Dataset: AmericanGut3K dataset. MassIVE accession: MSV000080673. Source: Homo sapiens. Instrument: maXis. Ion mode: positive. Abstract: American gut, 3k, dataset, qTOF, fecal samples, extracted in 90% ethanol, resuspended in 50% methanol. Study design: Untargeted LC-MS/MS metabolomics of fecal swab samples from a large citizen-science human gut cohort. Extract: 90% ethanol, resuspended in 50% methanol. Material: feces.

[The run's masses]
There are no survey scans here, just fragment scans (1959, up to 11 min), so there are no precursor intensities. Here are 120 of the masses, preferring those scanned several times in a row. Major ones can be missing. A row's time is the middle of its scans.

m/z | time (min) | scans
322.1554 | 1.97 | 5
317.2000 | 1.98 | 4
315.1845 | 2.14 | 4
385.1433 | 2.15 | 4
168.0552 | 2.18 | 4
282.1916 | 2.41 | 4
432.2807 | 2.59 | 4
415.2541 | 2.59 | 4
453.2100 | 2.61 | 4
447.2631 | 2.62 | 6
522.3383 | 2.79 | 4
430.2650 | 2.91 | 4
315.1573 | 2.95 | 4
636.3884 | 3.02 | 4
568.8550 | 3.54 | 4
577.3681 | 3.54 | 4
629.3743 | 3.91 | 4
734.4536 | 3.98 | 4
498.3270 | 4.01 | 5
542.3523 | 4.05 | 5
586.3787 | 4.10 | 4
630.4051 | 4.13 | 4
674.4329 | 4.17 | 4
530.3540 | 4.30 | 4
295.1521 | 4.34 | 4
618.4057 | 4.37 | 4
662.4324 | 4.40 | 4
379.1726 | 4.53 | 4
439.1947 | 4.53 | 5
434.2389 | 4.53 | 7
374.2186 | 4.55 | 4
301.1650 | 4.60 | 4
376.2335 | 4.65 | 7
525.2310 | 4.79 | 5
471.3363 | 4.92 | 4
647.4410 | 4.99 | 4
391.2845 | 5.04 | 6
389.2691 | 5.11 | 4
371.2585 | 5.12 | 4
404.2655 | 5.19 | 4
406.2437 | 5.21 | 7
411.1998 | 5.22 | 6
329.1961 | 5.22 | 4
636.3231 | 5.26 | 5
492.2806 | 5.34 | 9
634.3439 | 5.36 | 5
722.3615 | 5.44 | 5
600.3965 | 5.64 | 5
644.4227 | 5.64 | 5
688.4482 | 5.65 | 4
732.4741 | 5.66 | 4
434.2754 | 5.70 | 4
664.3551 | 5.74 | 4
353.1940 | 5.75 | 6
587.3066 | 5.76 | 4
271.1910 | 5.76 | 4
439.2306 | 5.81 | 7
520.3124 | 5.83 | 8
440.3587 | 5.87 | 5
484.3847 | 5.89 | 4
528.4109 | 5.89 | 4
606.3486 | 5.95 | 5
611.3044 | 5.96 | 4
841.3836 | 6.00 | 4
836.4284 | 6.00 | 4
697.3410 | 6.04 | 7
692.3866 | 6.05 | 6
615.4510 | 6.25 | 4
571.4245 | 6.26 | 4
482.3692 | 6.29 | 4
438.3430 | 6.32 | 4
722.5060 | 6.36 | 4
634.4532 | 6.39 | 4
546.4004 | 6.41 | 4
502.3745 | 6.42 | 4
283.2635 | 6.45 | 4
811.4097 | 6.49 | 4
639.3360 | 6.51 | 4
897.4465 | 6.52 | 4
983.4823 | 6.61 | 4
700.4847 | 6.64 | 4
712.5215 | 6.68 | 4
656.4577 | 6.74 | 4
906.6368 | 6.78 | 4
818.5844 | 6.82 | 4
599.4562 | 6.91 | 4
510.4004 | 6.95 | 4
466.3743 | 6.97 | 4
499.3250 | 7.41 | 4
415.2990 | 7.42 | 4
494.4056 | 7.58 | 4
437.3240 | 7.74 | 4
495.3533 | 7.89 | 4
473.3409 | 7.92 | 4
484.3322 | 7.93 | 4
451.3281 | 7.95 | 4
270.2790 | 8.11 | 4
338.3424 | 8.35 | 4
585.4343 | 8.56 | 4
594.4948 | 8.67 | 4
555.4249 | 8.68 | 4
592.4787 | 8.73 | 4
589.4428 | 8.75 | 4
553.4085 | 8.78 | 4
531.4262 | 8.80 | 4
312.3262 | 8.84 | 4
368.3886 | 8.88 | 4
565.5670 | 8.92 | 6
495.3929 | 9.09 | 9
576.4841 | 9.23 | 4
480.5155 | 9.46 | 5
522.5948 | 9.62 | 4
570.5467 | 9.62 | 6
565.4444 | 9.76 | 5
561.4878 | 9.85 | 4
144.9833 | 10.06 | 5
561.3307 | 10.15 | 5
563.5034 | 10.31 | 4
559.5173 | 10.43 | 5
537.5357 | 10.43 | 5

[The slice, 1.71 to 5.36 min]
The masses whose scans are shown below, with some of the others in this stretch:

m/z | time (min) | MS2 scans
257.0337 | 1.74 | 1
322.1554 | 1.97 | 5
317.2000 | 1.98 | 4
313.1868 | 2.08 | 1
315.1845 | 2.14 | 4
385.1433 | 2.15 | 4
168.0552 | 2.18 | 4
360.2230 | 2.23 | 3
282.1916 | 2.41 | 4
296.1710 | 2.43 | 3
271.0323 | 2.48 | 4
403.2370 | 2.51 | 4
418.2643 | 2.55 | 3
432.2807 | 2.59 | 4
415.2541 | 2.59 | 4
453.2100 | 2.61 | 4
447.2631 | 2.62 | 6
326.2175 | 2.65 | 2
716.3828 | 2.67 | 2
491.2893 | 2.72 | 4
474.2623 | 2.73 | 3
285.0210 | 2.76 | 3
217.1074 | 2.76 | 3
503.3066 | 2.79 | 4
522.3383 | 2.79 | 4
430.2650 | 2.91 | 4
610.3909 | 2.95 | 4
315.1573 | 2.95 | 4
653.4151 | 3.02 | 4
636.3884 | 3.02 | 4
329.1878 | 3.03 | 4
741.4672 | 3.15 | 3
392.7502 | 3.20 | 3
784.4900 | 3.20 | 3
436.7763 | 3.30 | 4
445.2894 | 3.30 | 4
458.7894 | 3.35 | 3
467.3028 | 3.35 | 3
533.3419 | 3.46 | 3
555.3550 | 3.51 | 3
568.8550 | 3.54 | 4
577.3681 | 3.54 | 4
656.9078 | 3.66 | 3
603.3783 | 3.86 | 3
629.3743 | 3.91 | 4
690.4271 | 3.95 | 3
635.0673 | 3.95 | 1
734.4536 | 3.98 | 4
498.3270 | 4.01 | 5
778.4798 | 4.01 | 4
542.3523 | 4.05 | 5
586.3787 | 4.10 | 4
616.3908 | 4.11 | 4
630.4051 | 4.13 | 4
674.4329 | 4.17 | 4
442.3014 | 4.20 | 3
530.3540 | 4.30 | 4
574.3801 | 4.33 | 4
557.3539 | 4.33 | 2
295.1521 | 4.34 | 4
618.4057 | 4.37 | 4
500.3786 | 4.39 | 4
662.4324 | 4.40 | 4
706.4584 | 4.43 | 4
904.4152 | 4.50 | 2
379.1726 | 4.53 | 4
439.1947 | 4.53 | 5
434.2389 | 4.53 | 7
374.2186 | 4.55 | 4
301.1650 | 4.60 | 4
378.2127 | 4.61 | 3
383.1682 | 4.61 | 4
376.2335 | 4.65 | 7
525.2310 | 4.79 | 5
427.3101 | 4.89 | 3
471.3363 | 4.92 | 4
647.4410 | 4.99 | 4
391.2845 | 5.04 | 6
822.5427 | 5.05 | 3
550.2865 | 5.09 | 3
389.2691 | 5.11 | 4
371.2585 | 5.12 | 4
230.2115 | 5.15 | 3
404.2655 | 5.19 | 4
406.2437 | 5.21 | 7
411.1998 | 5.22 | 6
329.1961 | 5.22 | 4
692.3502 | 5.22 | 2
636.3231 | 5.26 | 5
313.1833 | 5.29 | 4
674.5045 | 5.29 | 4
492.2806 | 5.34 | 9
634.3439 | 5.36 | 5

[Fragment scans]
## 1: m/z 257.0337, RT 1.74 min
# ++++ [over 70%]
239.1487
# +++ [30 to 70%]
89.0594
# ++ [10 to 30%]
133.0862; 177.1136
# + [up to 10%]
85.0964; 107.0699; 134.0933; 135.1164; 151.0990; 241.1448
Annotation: Fragments with one fitting formula: 107.0699 C4H11O3+, 89.0594 C4H9O2+. Often a marker: 89.0594 (polyethylene glycol unit); isomers are possible.

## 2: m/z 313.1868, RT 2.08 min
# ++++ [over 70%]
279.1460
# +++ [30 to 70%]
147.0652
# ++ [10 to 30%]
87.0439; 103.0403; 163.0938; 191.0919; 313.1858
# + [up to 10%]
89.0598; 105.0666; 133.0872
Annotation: Ranked ion formulas (unconfirmed): C14H25N4O4+, score 0.09. Fragments with one fitting formula: 89.0598 C4H9O2+, 87.0439 C4H7O2+.

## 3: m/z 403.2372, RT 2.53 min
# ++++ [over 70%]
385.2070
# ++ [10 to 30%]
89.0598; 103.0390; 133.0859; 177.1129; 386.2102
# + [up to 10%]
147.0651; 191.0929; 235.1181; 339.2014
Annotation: Reads as magnesium adduct ion (MgC14H36N4O6Na+).

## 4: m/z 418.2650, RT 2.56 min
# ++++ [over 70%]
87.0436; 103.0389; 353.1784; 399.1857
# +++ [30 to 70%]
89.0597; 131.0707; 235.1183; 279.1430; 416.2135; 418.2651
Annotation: Fragments with one fitting formula: 131.0707 C6H11O3+, 103.0389 C4H7O3+, 89.0597 C4H9O2+, 87.0436 C4H7O2+. Often a marker: 89.0597 (polyethylene glycol unit); isomers are possible.

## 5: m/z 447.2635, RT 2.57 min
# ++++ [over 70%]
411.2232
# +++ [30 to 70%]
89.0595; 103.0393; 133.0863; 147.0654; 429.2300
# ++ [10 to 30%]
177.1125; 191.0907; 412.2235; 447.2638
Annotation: Fragments with one fitting formula: 103.0393 C4H7O3+, 89.0595 C4H9O2+. Often a marker: 89.0595 (polyethylene glycol unit); isomers are possible.

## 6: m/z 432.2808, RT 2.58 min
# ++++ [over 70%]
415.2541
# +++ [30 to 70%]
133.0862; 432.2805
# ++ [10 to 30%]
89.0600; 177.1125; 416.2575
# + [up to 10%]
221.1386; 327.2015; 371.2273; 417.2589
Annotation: [M+NH4]+ of C18H38O10, probably Nonaethylene glycol, OCCOCCOCCOCCOCCOCCOCCOCCOCCO.
Peak assignments:
  432.2805 precursor
  415.2541 C18H39O10+ (NH3 lost)
  221.1386 C10H21O5+ from *CCOCCOCCOCCOCCO
  89.0600 C4H9O2+ from *CCOCCO
Ranked candidates for C18H38O10 [M+NH4]+:
  Nonaethylene glycol, OCCOCCOCCOCCOCCOCCOCCOCCOCCO 87%
  not listed 13%

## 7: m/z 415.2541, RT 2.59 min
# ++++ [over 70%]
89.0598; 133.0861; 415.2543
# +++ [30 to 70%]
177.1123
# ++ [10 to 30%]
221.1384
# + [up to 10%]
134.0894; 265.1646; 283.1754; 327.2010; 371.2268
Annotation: Comes out with scan 6, and together they fit one molecule, C18H38O10, as [M+NH4]+ there and [M+H]+ here. Neutral formula C18H38O10 ([M+H]+); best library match Nonaethylene glycol, SMILES OCCOCCOCCOCCOCCOCCOCCOCCOCCO.
Peak assignments:
  415.2543 precursor
  371.2268 C16H35O9+ (C2H4O lost)
  327.2010 C14H31O8+ from *OCCOCCOCCOCCOCCOCCOCCO
  283.1754 C12H27O7+ from *OCCOCCOCCOCCOCCOCCO
  265.1646 C12H25O6+ from *CCOCCOCCOCCOCCOCCO
  221.1384 C10H21O5+ from *CCOCCOCCOCCOCCO
  89.0598 C4H9O2+ from *CCOCCO

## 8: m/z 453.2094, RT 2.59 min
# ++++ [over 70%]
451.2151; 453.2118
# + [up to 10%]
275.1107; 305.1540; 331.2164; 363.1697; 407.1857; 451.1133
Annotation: Elutes with scan 6, and together they fit one molecule, C18H38O10, as [M+NH4]+ there and [M+K]+ here. That would make the ion C18H38KO10+.

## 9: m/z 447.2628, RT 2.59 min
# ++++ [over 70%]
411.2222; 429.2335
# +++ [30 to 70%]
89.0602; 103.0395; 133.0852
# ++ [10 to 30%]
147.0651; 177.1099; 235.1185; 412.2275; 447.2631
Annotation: Fragments with one fitting formula: 103.0395 C4H7O3+, 89.0602 C4H9O2+. Often a marker: 89.0602 (polyethylene glycol unit); isomers are possible.

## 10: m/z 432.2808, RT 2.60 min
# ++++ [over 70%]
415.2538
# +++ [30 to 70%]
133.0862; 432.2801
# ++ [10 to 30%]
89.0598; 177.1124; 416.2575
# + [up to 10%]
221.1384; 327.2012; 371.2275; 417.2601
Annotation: [M+NH4]+ of C18H38O10, probably Nonaethylene glycol, OCCOCCOCCOCCOCCOCCOCCOCCOCCO.
Peak assignments:
  432.2801 precursor
  415.2538 C18H39O10+ (NH3 lost)
  221.1384 C10H21O5+ from *CCOCCOCCOCCOCCO
  89.0598 C4H9O2+ from *CCOCCO
Ranked candidates for C18H38O10 [M+NH4]+:
  Nonaethylene glycol, OCCOCCOCCOCCOCCOCCOCCOCCOCCO 87%
  not listed 13%

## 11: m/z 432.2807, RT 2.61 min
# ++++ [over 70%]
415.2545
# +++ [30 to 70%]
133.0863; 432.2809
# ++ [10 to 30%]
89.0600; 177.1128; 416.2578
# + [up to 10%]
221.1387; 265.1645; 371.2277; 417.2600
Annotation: [M+NH4]+ of C18H38O10, probably Nonaethylene glycol, OCCOCCOCCOCCOCCOCCOCCOCCOCCO.
Peak assignments:
  432.2809 precursor
  415.2545 C18H39O10+ (NH3 lost)
  221.1387 C10H21O5+ from *CCOCCOCCOCCOCCO
  89.0600 C4H9O2+ from *CCOCCO
Ranked candidates for C18H38O10 [M+NH4]+:
  Nonaethylene glycol, OCCOCCOCCOCCOCCOCCOCCOCCOCCO 87%
  not listed 13%

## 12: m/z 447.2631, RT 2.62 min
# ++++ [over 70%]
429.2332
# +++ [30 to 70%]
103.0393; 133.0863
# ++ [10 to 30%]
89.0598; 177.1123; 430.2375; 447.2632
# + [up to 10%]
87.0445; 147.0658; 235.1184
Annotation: Fragments with one fitting formula: 103.0393 C4H7O3+, 89.0598 C4H9O2+, 87.0445 C4H7O2+. Often a marker: 89.0598 (polyethylene glycol unit); isomers are possible.

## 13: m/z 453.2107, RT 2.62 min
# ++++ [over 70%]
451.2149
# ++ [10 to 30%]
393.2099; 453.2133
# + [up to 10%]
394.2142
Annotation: Elutes with scan 6, and the two masses fit one molecule, C18H38O10, as [M+NH4]+ there and [M+K]+ here. That would make the ion C18H38KO10+.

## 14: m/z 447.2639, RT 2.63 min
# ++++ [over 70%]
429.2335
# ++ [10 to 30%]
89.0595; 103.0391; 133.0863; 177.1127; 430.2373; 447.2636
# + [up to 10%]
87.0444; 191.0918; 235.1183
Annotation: Fragments with one fitting formula: 103.0391 C4H7O3+, 89.0595 C4H9O2+, 87.0444 C4H7O2+. Often a marker: 89.0595 (polyethylene glycol unit); isomers are possible.

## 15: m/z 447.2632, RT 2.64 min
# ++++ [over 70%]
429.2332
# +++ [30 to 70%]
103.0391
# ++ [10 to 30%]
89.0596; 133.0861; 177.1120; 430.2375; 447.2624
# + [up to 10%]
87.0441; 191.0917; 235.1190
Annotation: Fragments with one fitting formula: 103.0391 C4H7O3+, 89.0596 C4H9O2+, 87.0441 C4H7O2+. Often a marker: 89.0596 (polyethylene glycol unit); isomers are possible.

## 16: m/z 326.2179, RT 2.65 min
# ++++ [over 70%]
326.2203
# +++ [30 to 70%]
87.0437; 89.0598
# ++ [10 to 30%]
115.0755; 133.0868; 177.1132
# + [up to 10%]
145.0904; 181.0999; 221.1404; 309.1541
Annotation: Fragments with one fitting formula: 115.0755 C6H11O2+, 89.0598 C4H9O2+, 87.0437 C4H7O2+. Often a marker: 89.0598 (polyethylene glycol unit); isomers are possible.

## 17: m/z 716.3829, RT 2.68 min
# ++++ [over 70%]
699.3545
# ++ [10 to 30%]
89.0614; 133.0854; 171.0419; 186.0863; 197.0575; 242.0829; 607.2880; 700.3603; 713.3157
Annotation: Tentative composition C43H50N5O5+. A better scan would help confirm this.
Peak assignments:
  699.3545 C43H47N4O5+ (NH3 lost)
  607.2880 C36H39N4O5+
  242.0829 C17H10N2+•
  197.0575 C11H7N3O+•
  186.0863 C7H12N3O3+
  171.0419 C9H5N3O+•

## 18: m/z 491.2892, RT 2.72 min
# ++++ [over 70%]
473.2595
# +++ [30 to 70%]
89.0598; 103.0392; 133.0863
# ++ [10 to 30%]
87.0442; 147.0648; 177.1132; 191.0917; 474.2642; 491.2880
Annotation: Tentative composition C28H44O5P+. The call may need more than this one scan.

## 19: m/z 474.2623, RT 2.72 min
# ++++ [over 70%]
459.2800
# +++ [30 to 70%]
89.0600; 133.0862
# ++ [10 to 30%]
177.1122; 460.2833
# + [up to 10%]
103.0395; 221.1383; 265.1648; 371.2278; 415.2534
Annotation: Fragments with one fitting formula: 89.0600 C4H9O2+. Often a marker: 89.0600 (polyethylene glycol unit); isomers are possible.

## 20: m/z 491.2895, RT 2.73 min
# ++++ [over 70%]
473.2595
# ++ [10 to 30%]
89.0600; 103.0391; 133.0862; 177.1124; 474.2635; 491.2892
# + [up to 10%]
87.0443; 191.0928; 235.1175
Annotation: Tentative composition C28H44O5P+. The call may need more than this one scan.

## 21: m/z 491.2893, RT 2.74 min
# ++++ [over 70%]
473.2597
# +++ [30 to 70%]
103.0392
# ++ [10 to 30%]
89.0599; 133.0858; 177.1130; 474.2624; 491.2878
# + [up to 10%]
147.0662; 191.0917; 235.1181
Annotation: Tentative composition C28H44O5P+. The call may need more than this one scan.

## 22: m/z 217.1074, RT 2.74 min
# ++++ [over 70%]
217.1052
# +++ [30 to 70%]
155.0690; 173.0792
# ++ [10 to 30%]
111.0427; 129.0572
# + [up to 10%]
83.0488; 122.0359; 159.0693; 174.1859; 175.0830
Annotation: Ion formula C10H17O5+; adduct and structure open. A better scan would help confirm this.

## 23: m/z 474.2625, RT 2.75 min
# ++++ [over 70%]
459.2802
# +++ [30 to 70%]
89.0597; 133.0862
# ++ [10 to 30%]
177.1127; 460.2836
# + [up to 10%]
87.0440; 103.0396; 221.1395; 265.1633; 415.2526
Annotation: Fragments with one fitting formula: 103.0396 C4H7O3+, 89.0597 C4H9O2+. Often a marker: 89.0597 (polyethylene glycol unit); isomers are possible.

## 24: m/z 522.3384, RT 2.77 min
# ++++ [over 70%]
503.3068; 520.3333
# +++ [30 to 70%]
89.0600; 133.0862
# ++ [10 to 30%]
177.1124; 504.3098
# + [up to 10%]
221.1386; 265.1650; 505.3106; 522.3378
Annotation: Fragments with one fitting formula: 89.0600 C4H9O2+. Often a marker: 89.0600 (polyethylene glycol unit); isomers are possible.

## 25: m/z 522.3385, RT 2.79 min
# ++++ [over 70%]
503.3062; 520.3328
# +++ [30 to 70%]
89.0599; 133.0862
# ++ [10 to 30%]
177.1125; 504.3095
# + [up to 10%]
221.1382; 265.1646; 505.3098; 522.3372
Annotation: Fragments with one fitting formula: 89.0599 C4H9O2+. Often a marker: 89.0599 (polyethylene glycol unit); isomers are possible.

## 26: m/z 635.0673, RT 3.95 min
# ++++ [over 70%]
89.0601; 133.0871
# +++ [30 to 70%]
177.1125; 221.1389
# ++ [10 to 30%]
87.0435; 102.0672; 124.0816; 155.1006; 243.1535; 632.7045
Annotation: Fragments with one fitting formula: 89.0601 C4H9O2+, 87.0435 C4H7O2+. Often a marker: 89.0601 (polyethylene glycol unit); isomers are possible.

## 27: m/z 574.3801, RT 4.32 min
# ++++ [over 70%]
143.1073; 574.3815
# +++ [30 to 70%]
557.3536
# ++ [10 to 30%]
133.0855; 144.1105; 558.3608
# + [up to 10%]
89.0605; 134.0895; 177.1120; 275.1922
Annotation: [M+NH4]+ of C26H52O12, probably CCCCCC(=O)OCCOCCOCCOCCOCCOCCOCCOCCOCCOCCO. Likely class: Fatty Acyls.
Peak assignments:
  574.3815 precursor
  557.3536 C26H53O12+ (NH3 lost)
  143.1073 C8H15O2+ from *CCOC(=O)CCCCC
  89.0605 C4H9O2+ from *CCOCCO
Ranked candidates for C26H52O12 [M+NH4]+:
  CCCCCC(=O)OCCOCCOCCOCCOCCOCCOCCOCCOCCOCCO 71%
  CCC(C)(C)C(=O)OCCOCCOCCOCCOCCOCCOCCOCCOCCOCCO 4%
  not listed 25%

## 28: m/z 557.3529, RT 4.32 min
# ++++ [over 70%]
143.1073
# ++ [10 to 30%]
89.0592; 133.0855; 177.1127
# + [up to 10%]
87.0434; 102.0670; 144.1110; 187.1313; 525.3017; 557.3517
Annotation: Comes out with scan 27, and together they fit one molecule, C26H52O12, as [M+NH4]+ there and [M+H]+ here. That would make the ion C26H53O12+.
Peak assignments:
  557.3517 precursor
  143.1073 C8H15O2+
  89.0592 C4H9O2+
  87.0434 C4H7O2+

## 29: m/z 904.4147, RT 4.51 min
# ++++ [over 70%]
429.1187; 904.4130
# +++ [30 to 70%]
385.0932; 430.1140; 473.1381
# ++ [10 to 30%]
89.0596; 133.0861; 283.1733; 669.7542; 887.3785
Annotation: Fragments with one fitting formula: 89.0596 C4H9O2+. Often a marker: 89.0596 (polyethylene glycol unit); isomers are possible.

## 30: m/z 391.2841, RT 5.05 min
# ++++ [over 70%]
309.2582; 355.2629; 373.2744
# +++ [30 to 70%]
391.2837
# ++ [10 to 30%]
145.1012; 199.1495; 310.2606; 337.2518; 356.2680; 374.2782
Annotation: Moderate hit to 12-Ketolithocholic acid, CC(CCC(=O)O)C1CCC2C3CCC4CC(O)CCC4(C)C3CC(=O)C12C; C24H38O4 as [M+H]+. The formula is firmer than the structure.
Peak assignments:
  391.2837 precursor
  373.2744 C24H37O3+ (H2O lost)
  355.2629 C24H35O2+ (2 H2O lost)
  337.2518 C24H33O+ (3 H2O lost)
  309.2582 C23H33+
  145.1012 C11H13+

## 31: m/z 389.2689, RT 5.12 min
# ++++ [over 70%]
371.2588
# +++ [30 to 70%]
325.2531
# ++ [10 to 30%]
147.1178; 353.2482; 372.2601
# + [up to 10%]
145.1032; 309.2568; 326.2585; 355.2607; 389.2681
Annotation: Ion formula C24H37O4+; adduct and structure open.
Peak assignments:
  389.2681 precursor
  371.2588 C24H35O3+ (H2O lost)
  353.2482 C24H33O2+ (2 H2O lost)
  325.2531 C23H33O+ (CH2O2 + H2O lost)
  309.2568 C23H33+ (CH4O4 lost)

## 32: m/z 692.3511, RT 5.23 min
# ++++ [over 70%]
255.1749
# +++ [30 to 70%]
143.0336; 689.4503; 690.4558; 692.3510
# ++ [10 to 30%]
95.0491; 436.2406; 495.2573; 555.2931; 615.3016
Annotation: Tentative composition C32H54NO15+. Another ion of the same compound would help confirm this.
Peak assignments:
  692.3510 precursor
  615.3016 C30H47O13+ (C2H7NO2 lost)
  495.2573 C26H39O9+
  255.1749 C18H23O+
  143.0336 C6H7O4+
  95.0491 C6H7O+

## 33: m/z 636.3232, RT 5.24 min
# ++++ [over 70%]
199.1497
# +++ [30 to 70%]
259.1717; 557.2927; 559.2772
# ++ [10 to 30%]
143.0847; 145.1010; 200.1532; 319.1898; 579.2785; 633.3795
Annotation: Fragments with one fitting formula: 145.1010 C11H13+, 143.0847 C11H11+.

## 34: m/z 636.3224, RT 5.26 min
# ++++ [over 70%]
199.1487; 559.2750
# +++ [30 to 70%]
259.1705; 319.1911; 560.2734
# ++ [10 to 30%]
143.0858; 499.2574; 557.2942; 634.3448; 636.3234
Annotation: Fragments with one fitting formula: 143.0858 C11H11+.

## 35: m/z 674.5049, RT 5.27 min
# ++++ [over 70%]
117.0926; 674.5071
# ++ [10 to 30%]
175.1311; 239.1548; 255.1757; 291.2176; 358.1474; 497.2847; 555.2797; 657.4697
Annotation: Ion formula C33H72NO12+; adduct and structure open. A better scan would help confirm this.

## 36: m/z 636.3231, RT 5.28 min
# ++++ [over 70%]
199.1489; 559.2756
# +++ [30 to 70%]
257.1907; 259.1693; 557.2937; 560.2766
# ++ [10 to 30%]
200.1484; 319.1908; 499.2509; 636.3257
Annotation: No confident match or formula.

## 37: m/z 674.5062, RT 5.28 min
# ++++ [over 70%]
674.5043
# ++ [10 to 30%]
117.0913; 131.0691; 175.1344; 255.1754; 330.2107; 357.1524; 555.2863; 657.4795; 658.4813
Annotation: Ion formula C33H72NO12+; adduct and structure open. A better scan would help confirm this.

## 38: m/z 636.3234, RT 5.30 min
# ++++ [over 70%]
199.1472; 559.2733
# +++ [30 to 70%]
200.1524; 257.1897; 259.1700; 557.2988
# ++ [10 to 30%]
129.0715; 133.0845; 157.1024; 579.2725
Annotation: Not annotated.

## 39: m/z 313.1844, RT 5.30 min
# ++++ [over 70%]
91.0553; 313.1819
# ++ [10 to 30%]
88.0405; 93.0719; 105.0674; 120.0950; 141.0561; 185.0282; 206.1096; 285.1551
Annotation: Tentative composition C17H29O3S+. A better scan would help confirm this.

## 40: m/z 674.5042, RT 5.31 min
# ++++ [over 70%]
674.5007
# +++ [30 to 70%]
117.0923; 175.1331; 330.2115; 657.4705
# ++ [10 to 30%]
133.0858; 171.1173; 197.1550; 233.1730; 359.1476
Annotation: Ion formula C33H72NO12+; adduct and structure open. A better scan would help confirm this.

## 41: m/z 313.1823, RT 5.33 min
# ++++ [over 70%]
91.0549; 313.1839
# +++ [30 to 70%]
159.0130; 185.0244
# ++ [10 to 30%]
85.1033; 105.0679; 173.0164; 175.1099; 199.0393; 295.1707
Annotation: Tentative composition C17H29O3S+. Much of the strong signal is not assigned to this ion.

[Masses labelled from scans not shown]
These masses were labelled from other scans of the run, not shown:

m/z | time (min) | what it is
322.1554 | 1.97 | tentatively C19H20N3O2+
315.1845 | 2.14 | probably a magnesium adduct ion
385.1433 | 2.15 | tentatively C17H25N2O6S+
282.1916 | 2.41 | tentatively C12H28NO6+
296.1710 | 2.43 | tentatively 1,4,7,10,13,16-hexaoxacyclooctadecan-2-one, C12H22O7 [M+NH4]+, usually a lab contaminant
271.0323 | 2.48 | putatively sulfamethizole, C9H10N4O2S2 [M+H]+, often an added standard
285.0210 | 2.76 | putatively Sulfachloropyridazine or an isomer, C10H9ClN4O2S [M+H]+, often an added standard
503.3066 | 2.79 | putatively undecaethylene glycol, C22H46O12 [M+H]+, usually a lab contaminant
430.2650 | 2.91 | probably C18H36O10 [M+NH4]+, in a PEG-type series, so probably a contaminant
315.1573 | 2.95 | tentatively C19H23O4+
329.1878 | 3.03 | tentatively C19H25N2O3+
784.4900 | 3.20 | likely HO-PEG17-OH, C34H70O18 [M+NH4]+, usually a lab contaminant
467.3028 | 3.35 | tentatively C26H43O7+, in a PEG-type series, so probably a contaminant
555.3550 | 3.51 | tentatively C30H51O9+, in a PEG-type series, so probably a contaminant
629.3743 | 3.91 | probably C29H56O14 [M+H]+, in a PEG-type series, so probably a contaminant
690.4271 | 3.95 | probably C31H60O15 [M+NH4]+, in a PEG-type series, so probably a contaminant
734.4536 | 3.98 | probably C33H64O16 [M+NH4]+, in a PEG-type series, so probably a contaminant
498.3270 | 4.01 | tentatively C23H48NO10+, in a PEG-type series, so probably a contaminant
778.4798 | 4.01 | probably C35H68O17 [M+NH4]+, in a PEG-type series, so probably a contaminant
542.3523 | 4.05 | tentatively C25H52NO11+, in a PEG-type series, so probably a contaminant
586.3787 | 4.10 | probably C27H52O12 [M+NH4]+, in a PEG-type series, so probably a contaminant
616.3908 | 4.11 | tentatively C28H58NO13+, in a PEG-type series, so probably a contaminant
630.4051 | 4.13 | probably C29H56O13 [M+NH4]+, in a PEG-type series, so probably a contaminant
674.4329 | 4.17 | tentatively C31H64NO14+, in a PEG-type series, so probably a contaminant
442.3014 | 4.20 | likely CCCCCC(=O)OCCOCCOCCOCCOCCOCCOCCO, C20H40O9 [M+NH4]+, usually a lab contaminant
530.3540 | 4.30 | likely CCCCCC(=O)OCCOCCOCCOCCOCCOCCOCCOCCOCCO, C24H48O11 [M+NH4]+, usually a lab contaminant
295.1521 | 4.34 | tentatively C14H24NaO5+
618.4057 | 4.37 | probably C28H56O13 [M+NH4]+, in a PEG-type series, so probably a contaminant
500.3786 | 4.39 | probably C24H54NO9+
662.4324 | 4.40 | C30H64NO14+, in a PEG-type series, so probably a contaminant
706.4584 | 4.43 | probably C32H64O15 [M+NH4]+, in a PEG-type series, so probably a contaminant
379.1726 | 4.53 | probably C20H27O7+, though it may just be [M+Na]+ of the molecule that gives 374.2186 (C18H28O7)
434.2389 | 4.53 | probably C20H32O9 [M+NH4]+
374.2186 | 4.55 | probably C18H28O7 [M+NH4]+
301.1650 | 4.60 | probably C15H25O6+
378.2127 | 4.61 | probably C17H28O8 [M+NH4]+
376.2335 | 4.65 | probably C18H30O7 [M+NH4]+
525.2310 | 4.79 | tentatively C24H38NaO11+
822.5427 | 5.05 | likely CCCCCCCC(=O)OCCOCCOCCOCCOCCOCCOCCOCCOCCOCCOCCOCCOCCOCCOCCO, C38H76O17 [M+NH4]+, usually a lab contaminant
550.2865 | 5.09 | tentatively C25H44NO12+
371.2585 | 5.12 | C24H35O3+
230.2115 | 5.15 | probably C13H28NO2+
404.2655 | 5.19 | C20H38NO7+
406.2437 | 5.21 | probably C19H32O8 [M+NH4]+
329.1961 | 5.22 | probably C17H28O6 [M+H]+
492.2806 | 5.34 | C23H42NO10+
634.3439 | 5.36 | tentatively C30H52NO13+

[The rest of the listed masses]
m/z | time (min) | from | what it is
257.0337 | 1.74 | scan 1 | not assigned
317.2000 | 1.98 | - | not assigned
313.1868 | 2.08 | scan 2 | not assigned
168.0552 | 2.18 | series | likely a PEG-type polymer or detergent, one of a series 44.026 Da apart in neutral mass
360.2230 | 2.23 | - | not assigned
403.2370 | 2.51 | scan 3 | probably a magnesium adduct ion
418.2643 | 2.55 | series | likely a PEG-type polymer or detergent, one of a series 44.026 Da apart in neutral mass
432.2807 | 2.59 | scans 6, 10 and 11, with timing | probably [M+NH4]+ of the molecule that gives 415.2541 (putatively Nonaethylene glycol), usually a lab contaminant
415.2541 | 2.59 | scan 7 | putatively Nonaethylene glycol, C18H38O10 [M+H]+, usually a lab contaminant
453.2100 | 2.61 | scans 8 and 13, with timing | probably [M+K]+ of the molecule that gives 415.2541 (putatively Nonaethylene glycol), usually a lab contaminant
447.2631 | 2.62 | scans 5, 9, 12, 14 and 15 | not assigned
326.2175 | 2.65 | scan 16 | not assigned
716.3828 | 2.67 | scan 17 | tentatively C43H50N5O5+
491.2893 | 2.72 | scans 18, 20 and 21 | tentatively C28H44O5P+
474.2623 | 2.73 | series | likely a PEG-type polymer or detergent, one of a series 44.026 Da apart in neutral mass
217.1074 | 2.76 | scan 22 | probably C10H17O5+
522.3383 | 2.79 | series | likely a PEG-type polymer or detergent, one of a series 44.026 Da apart in neutral mass
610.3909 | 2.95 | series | likely a PEG-type polymer or detergent, one of a series 44.026 Da apart in neutral mass
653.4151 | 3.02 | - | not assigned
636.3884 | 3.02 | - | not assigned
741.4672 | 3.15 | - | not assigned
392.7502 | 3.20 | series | likely a PEG-type polymer or detergent, one of a series 44.026 Da apart in neutral mass
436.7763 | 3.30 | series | likely a PEG-type polymer or detergent, one of a series 44.026 Da apart in neutral mass
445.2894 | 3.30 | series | likely a PEG-type polymer or detergent, one of a series 44.026 Da apart in neutral mass
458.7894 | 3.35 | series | likely a PEG-type polymer or detergent, one of a series 44.026 Da apart in neutral mass
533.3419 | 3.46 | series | likely a PEG-type polymer or detergent, one of a series 44.026 Da apart in neutral mass
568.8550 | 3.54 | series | likely a PEG-type polymer or detergent, one of a series 44.026 Da apart in neutral mass
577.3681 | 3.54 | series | likely a PEG-type polymer or detergent, one of a series 44.026 Da apart in neutral mass
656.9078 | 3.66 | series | likely a PEG-type polymer or detergent, one of a series 44.026 Da apart in neutral mass
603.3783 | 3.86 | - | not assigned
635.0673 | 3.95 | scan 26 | not assigned
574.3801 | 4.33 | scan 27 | likely CCCCCC(=O)OCCOCCOCCOCCOCCOCCOCCOCCOCCOCCO, C26H52O12 [M+NH4]+, usually a lab contaminant
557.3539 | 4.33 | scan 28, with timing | probably [M+H]+ of the molecule that gives 574.3801 (likely CCCCCC(=O)OCCOCCOCCOCCOCCOCCOCCOCCOCCOCCO), usually a lab contaminant
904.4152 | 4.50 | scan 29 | not assigned
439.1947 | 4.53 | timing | probably [M+Na]+ of the molecule that gives 434.2389 (C20H32O9)
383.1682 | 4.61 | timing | probably [M+Na]+ of the molecule that gives 378.2127 (C17H28O8)
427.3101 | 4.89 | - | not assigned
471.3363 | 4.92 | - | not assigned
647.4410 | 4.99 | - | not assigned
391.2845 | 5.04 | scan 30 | tentatively 12-Ketolithocholic acid or an isomer, C24H38O4 [M+H]+
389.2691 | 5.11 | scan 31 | C24H37O4+
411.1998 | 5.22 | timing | probably [M+Na]+ of the molecule that gives 406.2437 (C19H32O8)
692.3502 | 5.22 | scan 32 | tentatively C32H54NO15+
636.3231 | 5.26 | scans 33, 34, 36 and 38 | not assigned
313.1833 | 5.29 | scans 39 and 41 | tentatively C17H29O3S+
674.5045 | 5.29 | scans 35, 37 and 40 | probably C33H72NO12+

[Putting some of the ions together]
- At 2.59 min, 3 masses probably come from one molecule, putatively Nonaethylene glycol (C18H38O10), usually a lab contaminant: 415.2541 [M+H]+, 432.2807 [M+NH4]+ and 453.2100 [M+K]+.
- At 4.33 min, 2 masses probably come from one molecule, likely CCCCCC(=O)OCCOCCOCCOCCOCCOCCOCCOCCOCCOCCO (C26H52O12), usually a lab contaminant: 574.3801 [M+NH4]+ and 557.3539 [M+H]+.
- At 4.53 min, 2 masses probably come from one molecule, C20H32O9: 434.2389 [M+NH4]+ and 439.1947 [M+Na]+.
- At 4.61 min, 2 masses probably come from one molecule, C17H28O8: 378.2127 [M+NH4]+ and 383.1682 [M+Na]+.
- At 5.21 min, 2 masses probably come from one molecule, C19H32O8: 406.2437 [M+NH4]+ and 411.1998 [M+Na]+.